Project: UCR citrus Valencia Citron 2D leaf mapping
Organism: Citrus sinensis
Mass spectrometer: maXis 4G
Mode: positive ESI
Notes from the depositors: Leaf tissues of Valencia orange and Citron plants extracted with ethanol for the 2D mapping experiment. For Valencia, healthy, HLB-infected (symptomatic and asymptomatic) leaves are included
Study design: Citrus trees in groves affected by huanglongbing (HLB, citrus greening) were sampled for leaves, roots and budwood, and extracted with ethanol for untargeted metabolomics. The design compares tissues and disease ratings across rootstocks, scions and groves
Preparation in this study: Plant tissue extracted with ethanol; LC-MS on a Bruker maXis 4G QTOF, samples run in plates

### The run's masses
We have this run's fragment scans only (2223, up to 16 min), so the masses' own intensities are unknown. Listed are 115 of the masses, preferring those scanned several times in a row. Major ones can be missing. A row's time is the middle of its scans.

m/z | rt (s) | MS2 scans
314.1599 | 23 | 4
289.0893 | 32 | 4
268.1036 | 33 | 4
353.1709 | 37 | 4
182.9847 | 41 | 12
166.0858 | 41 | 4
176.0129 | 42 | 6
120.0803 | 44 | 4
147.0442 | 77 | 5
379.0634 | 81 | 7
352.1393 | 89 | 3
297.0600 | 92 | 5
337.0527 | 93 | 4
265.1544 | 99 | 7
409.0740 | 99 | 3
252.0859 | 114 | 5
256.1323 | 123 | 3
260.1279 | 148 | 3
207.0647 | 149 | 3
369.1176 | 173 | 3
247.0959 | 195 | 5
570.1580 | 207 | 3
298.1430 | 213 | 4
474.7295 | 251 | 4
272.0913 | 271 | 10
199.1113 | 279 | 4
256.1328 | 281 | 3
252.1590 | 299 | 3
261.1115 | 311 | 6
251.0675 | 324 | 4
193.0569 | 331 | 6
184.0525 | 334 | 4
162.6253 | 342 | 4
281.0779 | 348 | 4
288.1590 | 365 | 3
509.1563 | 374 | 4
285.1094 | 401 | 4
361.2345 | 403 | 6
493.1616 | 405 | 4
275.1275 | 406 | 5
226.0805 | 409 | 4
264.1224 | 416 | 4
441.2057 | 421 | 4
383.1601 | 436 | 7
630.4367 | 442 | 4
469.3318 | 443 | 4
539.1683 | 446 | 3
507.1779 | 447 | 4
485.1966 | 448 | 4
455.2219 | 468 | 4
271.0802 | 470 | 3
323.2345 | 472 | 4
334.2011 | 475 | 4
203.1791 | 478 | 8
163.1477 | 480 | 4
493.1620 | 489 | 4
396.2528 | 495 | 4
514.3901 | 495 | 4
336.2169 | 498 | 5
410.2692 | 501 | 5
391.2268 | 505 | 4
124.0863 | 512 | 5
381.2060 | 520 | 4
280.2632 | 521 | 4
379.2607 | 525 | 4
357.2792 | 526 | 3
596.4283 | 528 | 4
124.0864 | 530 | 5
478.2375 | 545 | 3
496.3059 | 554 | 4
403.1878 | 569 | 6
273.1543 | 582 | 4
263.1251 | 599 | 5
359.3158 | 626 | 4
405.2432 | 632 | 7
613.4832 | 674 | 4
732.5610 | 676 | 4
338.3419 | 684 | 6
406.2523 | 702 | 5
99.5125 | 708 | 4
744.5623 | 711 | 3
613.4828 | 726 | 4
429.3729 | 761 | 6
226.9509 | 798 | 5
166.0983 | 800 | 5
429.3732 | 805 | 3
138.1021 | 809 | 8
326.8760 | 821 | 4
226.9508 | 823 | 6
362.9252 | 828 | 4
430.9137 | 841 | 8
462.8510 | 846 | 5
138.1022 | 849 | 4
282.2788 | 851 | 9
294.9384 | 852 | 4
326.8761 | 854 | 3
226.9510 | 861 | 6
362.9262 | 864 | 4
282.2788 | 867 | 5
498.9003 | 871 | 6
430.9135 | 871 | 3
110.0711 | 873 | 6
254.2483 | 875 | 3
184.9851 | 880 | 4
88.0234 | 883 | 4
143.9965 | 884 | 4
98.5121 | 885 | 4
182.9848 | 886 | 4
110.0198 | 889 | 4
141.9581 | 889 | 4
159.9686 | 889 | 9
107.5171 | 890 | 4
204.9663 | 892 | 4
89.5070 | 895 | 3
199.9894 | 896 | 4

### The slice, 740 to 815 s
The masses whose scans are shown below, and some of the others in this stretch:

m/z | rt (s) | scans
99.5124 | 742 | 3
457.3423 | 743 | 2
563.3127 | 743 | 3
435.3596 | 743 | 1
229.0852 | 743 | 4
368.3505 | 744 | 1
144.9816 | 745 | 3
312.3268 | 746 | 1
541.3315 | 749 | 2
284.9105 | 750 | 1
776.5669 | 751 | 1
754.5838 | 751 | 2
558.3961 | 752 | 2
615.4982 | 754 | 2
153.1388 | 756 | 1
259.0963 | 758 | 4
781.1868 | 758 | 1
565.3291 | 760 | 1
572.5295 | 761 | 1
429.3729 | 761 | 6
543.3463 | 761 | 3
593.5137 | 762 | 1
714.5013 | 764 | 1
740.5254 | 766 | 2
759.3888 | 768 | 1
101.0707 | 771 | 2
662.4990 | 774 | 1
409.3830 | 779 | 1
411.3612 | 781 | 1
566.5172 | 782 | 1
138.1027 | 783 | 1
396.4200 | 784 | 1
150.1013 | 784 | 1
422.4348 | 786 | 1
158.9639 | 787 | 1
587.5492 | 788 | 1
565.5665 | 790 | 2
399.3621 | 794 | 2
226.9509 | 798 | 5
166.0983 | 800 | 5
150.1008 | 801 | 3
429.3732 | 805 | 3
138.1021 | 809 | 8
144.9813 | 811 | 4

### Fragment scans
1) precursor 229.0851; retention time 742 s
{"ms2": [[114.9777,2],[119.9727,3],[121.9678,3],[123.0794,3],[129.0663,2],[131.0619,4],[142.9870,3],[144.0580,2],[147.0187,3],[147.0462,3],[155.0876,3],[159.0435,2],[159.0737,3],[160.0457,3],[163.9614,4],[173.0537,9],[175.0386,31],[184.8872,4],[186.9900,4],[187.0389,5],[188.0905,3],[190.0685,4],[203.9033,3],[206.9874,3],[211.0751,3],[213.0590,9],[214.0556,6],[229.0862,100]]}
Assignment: Composition C14H13O3+; not identified further.

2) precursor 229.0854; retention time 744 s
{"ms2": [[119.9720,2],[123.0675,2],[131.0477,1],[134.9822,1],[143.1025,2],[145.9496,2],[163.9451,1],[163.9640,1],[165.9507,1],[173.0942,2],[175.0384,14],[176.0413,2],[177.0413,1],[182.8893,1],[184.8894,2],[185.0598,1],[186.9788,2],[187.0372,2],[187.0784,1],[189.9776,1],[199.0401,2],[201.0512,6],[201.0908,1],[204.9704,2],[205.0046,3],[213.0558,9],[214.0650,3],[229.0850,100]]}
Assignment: Ion formula probably C14H13O3+.

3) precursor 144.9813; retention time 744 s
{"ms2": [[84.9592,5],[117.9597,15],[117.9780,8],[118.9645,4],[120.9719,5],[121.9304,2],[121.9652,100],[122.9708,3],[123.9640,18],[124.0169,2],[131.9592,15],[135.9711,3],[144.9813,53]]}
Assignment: Likely inorganic or metal-containing ion. Confidence 0.80.

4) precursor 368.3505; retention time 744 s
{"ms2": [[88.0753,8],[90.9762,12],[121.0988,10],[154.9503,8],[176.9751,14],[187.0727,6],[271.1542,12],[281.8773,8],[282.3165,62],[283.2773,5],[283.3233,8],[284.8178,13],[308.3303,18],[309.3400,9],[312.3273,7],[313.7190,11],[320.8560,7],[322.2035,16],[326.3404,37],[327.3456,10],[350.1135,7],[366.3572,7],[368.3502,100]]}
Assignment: Mass differences fit C2H2O to 326.3404, C2H4O2 to 308.3303. Fragments with one fitting formula: 88.0753 C4H10NO+. No formula scored well. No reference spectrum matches.

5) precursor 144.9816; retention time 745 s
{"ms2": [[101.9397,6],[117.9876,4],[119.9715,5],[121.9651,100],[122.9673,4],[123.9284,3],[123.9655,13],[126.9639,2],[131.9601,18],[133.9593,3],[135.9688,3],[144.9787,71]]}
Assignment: Likely inorganic or metal-containing ion. Confidence 0.80.

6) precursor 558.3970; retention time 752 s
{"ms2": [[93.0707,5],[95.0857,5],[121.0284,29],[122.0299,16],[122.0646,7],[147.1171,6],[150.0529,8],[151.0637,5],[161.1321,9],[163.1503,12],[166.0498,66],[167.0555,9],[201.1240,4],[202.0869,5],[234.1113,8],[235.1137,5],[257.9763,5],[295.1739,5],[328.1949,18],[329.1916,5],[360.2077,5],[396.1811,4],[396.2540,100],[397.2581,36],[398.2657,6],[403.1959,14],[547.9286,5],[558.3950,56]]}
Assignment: Fragments with one fitting formula: 161.1321 C12H17+, 147.1171 C11H15+, 95.0857 C7H11+. No formula scored well. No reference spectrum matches.

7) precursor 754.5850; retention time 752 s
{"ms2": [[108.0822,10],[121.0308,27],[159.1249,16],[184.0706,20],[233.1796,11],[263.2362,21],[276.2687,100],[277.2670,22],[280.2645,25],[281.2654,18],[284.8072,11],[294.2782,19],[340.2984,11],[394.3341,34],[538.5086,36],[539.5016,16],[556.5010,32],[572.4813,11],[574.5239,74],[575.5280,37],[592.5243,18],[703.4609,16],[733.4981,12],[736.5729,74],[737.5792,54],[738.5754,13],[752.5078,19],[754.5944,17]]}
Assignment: Tentatively the lipid HexCer 37:3;O3 (C43H79NO9, [M+H]+). A better scan would help confirm this. Confidence 0.67.
Fragment ions:
  263.2362 C18H31O+
  276.2687 C19H34N+
  294.2782 C19H36NO+
  340.2984 C24H38N+
  538.5086 C38H66O+•
  539.5016 C34H67O4+
  556.5010 C41H64+•
  572.4813 C37H64O4+•
  736.5729 C43H78NO8+ loss of H2O
  737.5792 C43H79NO8+•

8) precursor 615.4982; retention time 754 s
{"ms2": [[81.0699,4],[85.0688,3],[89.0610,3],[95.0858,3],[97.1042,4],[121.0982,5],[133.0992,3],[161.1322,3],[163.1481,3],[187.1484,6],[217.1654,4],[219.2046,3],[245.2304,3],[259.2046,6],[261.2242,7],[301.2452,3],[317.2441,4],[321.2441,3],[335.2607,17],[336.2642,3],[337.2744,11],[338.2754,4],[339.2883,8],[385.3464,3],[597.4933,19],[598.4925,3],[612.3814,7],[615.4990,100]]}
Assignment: Composition C39H67O5+; not identified further.

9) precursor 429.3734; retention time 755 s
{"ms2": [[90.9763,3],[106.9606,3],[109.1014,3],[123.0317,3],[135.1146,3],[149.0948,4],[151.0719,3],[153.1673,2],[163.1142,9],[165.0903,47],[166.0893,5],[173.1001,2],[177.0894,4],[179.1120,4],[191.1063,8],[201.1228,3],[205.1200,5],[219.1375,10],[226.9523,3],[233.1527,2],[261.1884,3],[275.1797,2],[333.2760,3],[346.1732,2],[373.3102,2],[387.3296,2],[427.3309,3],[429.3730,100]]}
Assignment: Ion formula probably C29H49O2+. Confidence 0.60.
Fragment ions:
  109.1014 C8H13+
  149.0948 C10H13O+
  165.0903 C10H13O2+
  177.0894 C11H13O2+
  191.1063 C12H15O2+
  219.1375 C14H19O2+
  233.1527 C15H21O2+
  333.2760 C22H37O2+ loss of C7H12
  373.3102 C25H41O2+ loss of C4H8
  429.3730 precursor

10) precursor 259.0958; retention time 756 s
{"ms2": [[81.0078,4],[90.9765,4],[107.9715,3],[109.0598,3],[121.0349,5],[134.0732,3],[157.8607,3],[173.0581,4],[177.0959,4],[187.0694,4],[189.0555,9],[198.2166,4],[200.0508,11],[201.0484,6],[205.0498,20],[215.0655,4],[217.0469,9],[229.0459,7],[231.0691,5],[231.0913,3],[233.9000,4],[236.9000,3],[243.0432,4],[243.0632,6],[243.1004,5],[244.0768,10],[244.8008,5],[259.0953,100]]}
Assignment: Ion C15H15O4+, likely [M+H]+ of C15H14O4; structure open.

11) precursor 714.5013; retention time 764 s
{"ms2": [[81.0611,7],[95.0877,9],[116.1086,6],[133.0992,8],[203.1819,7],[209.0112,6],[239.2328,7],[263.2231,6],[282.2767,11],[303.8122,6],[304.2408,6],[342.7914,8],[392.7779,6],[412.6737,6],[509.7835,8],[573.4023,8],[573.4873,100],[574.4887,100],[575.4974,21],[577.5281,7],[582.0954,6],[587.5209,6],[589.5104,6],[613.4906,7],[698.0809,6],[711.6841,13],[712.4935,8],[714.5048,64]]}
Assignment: Ion formula probably C37H74NNaO8P+. Confidence 0.55.
Fragment ions:
  282.2767 C18H36NO+
  573.4023 C35H58O4P+
  575.4974 C35H68NaO4+
  577.5281 C34H74O4P+
  714.5048 precursor

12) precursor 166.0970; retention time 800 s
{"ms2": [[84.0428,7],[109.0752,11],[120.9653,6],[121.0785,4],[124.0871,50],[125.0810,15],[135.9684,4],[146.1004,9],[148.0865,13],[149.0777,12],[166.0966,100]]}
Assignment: Ion C8H12N3O+, likely [M+H]+ of C8H11N3O; structure open. A better scan would help confirm this. Confidence 0.81.
Fragment ions:
  109.0752 C6H9N2+ loss of C2H3NO
  124.0871 C6H10N3+ loss of C2H2O
  148.0865 C8H10N3+ loss of H2O
  166.0966 precursor
Structure candidates for C8H11N3O [M+H]+, most likely first:
  N-(2,5-dimethylpyrimidin-4-yl)acetamide, CC(=O)Nc1nc(C)ncc1C (in silico): 0.07
  CC(=O)Nc1cnc(C)nc1C (in silico): 0.03
  CC(=O)Nc1nc(C)cnc1C (in silico): 0.03
  none of these: 0.87

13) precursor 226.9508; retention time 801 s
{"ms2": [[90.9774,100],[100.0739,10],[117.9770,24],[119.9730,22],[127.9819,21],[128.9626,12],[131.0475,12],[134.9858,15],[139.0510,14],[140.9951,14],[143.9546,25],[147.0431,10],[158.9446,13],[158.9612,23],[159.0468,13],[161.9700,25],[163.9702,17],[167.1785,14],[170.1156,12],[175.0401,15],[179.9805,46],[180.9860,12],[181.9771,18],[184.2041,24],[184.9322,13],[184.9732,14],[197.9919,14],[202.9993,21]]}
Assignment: Likely salt cluster ion. Confidence 0.65.

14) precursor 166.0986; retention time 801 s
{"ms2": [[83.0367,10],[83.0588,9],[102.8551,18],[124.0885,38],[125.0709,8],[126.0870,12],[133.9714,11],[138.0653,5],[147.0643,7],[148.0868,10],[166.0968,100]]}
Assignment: Mass differences fit H2O to 148.0868, C2H2O to 124.0885. Fragments with one fitting formula: 125.0709 C6H9N2O+. No formula scored well. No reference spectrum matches.

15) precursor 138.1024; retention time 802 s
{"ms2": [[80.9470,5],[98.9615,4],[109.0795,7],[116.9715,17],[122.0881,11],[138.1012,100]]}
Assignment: Ion C7H12N3+, likely [M+H]+ of C7H11N3; structure open.

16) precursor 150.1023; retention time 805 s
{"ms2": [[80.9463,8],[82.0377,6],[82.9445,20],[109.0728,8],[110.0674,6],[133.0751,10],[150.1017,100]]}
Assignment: Composition C8H12N3+; not identified further. A better scan would help confirm this.

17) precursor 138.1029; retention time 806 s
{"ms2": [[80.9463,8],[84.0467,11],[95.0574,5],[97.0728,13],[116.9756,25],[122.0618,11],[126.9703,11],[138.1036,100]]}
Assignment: Composition C7H12N3+; not identified further. A better scan would help confirm this.

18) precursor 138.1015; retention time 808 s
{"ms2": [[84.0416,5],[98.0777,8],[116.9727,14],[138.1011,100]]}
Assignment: Composition C7H12N3+; not identified further. A better scan would help confirm this.

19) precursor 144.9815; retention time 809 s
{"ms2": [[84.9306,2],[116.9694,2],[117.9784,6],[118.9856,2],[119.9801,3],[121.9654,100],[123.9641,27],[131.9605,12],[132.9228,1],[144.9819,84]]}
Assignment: Likely inorganic or metal-containing ion. Confidence 0.80.

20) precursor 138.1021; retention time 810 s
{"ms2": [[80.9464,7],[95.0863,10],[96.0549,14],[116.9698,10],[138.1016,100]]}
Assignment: [M+H]+ of C7H11N3, probably Isaxonine, CC(C)Nc1ncccn1.

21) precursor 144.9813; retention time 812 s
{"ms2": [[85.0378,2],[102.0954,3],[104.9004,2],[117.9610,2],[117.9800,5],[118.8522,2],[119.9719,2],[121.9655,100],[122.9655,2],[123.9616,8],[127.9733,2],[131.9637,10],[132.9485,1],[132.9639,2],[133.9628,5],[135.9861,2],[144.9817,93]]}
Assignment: Likely inorganic or metal-containing ion. Confidence 0.80.

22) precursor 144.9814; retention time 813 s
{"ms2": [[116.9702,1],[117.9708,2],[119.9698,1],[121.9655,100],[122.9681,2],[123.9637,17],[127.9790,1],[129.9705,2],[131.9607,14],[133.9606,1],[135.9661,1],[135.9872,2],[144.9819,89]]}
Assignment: Likely inorganic or metal-containing ion. Confidence 0.80.

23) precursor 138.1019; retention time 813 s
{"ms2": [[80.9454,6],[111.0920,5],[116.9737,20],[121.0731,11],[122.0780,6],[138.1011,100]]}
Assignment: Composition C7H12N3+; not identified further. A better scan would help confirm this.

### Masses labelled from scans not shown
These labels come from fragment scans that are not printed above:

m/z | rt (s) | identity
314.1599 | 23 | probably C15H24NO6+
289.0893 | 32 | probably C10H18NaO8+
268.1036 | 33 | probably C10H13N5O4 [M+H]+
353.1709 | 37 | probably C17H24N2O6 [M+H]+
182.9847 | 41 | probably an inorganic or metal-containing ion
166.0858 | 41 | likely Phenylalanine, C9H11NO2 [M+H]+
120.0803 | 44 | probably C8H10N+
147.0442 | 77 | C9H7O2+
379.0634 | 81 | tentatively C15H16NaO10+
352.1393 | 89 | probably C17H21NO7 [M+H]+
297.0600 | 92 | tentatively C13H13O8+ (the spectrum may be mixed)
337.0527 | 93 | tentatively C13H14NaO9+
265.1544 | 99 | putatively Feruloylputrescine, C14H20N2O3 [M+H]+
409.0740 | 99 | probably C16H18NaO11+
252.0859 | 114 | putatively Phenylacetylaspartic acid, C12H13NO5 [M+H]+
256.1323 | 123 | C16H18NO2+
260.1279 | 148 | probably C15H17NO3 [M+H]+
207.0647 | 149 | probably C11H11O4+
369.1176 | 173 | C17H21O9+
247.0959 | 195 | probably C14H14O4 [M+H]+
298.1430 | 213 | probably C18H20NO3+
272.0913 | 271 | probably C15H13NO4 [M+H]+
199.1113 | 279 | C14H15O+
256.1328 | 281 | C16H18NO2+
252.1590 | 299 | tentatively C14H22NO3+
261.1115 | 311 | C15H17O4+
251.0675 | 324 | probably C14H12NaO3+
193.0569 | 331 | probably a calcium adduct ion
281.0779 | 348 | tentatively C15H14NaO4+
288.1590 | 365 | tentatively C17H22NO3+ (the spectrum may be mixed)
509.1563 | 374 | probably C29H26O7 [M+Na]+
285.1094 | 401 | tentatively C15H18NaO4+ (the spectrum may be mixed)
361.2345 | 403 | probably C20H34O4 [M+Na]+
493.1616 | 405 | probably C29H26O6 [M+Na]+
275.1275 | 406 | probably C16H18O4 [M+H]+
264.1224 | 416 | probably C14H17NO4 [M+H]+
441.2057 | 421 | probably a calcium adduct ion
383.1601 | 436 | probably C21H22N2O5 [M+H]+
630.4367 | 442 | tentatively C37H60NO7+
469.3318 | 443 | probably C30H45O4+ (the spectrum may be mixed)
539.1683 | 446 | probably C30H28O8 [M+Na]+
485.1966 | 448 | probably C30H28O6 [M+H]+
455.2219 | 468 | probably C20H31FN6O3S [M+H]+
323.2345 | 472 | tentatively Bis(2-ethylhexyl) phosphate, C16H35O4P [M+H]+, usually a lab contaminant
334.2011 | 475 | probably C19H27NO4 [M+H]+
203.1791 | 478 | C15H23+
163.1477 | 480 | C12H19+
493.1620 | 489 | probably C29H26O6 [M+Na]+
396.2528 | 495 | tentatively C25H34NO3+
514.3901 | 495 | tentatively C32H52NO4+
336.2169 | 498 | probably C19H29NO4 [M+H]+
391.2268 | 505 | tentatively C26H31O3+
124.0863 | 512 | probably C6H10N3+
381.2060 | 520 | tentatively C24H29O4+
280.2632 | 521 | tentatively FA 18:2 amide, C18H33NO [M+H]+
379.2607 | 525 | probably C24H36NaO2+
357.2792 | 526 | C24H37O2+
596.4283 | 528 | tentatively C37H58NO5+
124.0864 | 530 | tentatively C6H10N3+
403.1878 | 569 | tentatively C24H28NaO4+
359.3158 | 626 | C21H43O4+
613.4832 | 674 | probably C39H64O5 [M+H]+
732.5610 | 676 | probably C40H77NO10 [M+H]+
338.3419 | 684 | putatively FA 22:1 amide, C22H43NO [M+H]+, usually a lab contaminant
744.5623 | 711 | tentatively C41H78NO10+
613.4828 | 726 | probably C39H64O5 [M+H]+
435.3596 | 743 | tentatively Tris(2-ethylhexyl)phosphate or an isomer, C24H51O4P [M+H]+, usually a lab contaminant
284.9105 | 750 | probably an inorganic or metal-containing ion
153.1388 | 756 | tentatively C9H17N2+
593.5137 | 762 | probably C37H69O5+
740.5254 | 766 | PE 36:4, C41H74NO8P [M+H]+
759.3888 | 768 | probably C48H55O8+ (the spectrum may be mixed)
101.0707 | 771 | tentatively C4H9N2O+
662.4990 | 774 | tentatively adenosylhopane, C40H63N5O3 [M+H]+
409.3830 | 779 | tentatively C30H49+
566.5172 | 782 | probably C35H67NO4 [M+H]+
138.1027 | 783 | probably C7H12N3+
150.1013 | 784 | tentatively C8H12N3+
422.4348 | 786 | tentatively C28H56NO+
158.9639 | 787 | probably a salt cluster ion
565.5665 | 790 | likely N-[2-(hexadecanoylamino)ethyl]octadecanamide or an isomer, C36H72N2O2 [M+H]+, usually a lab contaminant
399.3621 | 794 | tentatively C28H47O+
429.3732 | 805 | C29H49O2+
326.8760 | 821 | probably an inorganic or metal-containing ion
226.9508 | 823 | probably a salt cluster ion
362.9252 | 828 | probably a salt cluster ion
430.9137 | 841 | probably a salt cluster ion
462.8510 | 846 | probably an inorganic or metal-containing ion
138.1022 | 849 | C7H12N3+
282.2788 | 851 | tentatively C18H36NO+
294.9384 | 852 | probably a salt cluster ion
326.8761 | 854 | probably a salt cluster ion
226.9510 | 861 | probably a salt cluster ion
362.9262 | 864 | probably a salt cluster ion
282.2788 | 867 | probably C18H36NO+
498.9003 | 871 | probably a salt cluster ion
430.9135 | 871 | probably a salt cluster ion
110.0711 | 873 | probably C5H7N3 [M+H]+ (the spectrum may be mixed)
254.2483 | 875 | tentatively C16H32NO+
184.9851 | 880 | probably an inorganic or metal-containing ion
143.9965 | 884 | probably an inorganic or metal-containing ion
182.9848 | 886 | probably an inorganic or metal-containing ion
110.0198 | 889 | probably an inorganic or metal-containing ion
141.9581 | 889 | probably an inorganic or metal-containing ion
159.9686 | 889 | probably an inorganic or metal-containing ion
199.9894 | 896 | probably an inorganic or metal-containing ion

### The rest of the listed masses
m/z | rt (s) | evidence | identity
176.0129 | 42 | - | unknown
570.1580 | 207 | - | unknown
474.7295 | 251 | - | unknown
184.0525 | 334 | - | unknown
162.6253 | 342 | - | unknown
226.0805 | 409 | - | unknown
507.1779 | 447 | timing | probably [M+Na]+ of the molecule that gives 485.1966 (C30H28O6)
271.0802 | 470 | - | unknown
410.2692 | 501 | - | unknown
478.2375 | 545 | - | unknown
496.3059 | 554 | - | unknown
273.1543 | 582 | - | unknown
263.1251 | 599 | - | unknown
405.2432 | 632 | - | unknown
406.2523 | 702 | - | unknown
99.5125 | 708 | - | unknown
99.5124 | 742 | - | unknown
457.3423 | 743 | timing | probably [M+Na]+ of the molecule that gives 435.3596 (tentatively Tris(2-ethylhexyl)phosphate or an isomer), usually a lab contaminant
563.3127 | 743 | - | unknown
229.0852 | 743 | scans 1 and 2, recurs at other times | probably C14H13O3+ (perhaps background, or a peak's tail)
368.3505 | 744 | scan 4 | unknown
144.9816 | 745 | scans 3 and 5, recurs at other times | probably an inorganic or metal-containing ion (perhaps background, or a peak's tail)
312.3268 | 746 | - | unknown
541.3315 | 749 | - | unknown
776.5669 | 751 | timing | probably [M+Na]+ of the molecule that gives 754.5838 (tentatively HexCer 37:3;O3)
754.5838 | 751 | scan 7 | tentatively HexCer 37:3;O3, C43H79NO9 [M+H]+
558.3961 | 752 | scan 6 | unknown
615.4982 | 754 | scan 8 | probably C39H67O5+
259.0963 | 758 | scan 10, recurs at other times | probably C15H14O4 [M+H]+ (perhaps background, or a peak's tail)
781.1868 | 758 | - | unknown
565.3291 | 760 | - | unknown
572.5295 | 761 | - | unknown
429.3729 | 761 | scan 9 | tentatively C29H49O2+
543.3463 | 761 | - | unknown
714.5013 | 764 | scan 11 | tentatively C37H74NNaO8P+
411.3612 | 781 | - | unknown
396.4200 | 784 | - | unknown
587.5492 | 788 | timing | probably [M+Na]+ of the molecule that gives 565.5665 (likely N-[2-(hexadecanoylamino)ethyl]octadecanamide or an isomer), usually a lab contaminant
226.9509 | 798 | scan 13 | probably a salt cluster ion
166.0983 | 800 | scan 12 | probably C8H11N3O [M+H]+
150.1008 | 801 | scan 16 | probably C8H12N3+
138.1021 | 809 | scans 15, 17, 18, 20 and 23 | likely Isaxonine, C7H11N3 [M+H]+
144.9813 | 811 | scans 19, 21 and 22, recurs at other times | probably an inorganic or metal-containing ion (perhaps background, or a peak's tail)
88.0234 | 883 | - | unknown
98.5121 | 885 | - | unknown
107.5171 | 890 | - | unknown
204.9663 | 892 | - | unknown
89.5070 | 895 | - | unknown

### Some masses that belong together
- At 448 s, 2 masses probably come from one molecule, C30H28O6: 485.1966 [M+H]+ and 507.1779 [M+Na]+.
- At 743 s, 2 masses probably come from one molecule, tentatively Tris(2-ethylhexyl)phosphate or an isomer (C24H51O4P), usually a lab contaminant: 435.3596 [M+H]+ and 457.3423 [M+Na]+.
- At 751 s, 2 masses probably come from one molecule, tentatively HexCer 37:3;O3 (C43H79NO9): 754.5838 [M+H]+ and 776.5669 [M+Na]+.
- At 790 s, 2 masses probably come from one molecule, likely N-[2-(hexadecanoylamino)ethyl]octadecanamide or an isomer (C36H72N2O2), usually a lab contaminant: 565.5665 [M+H]+ and 587.5492 [M+Na]+.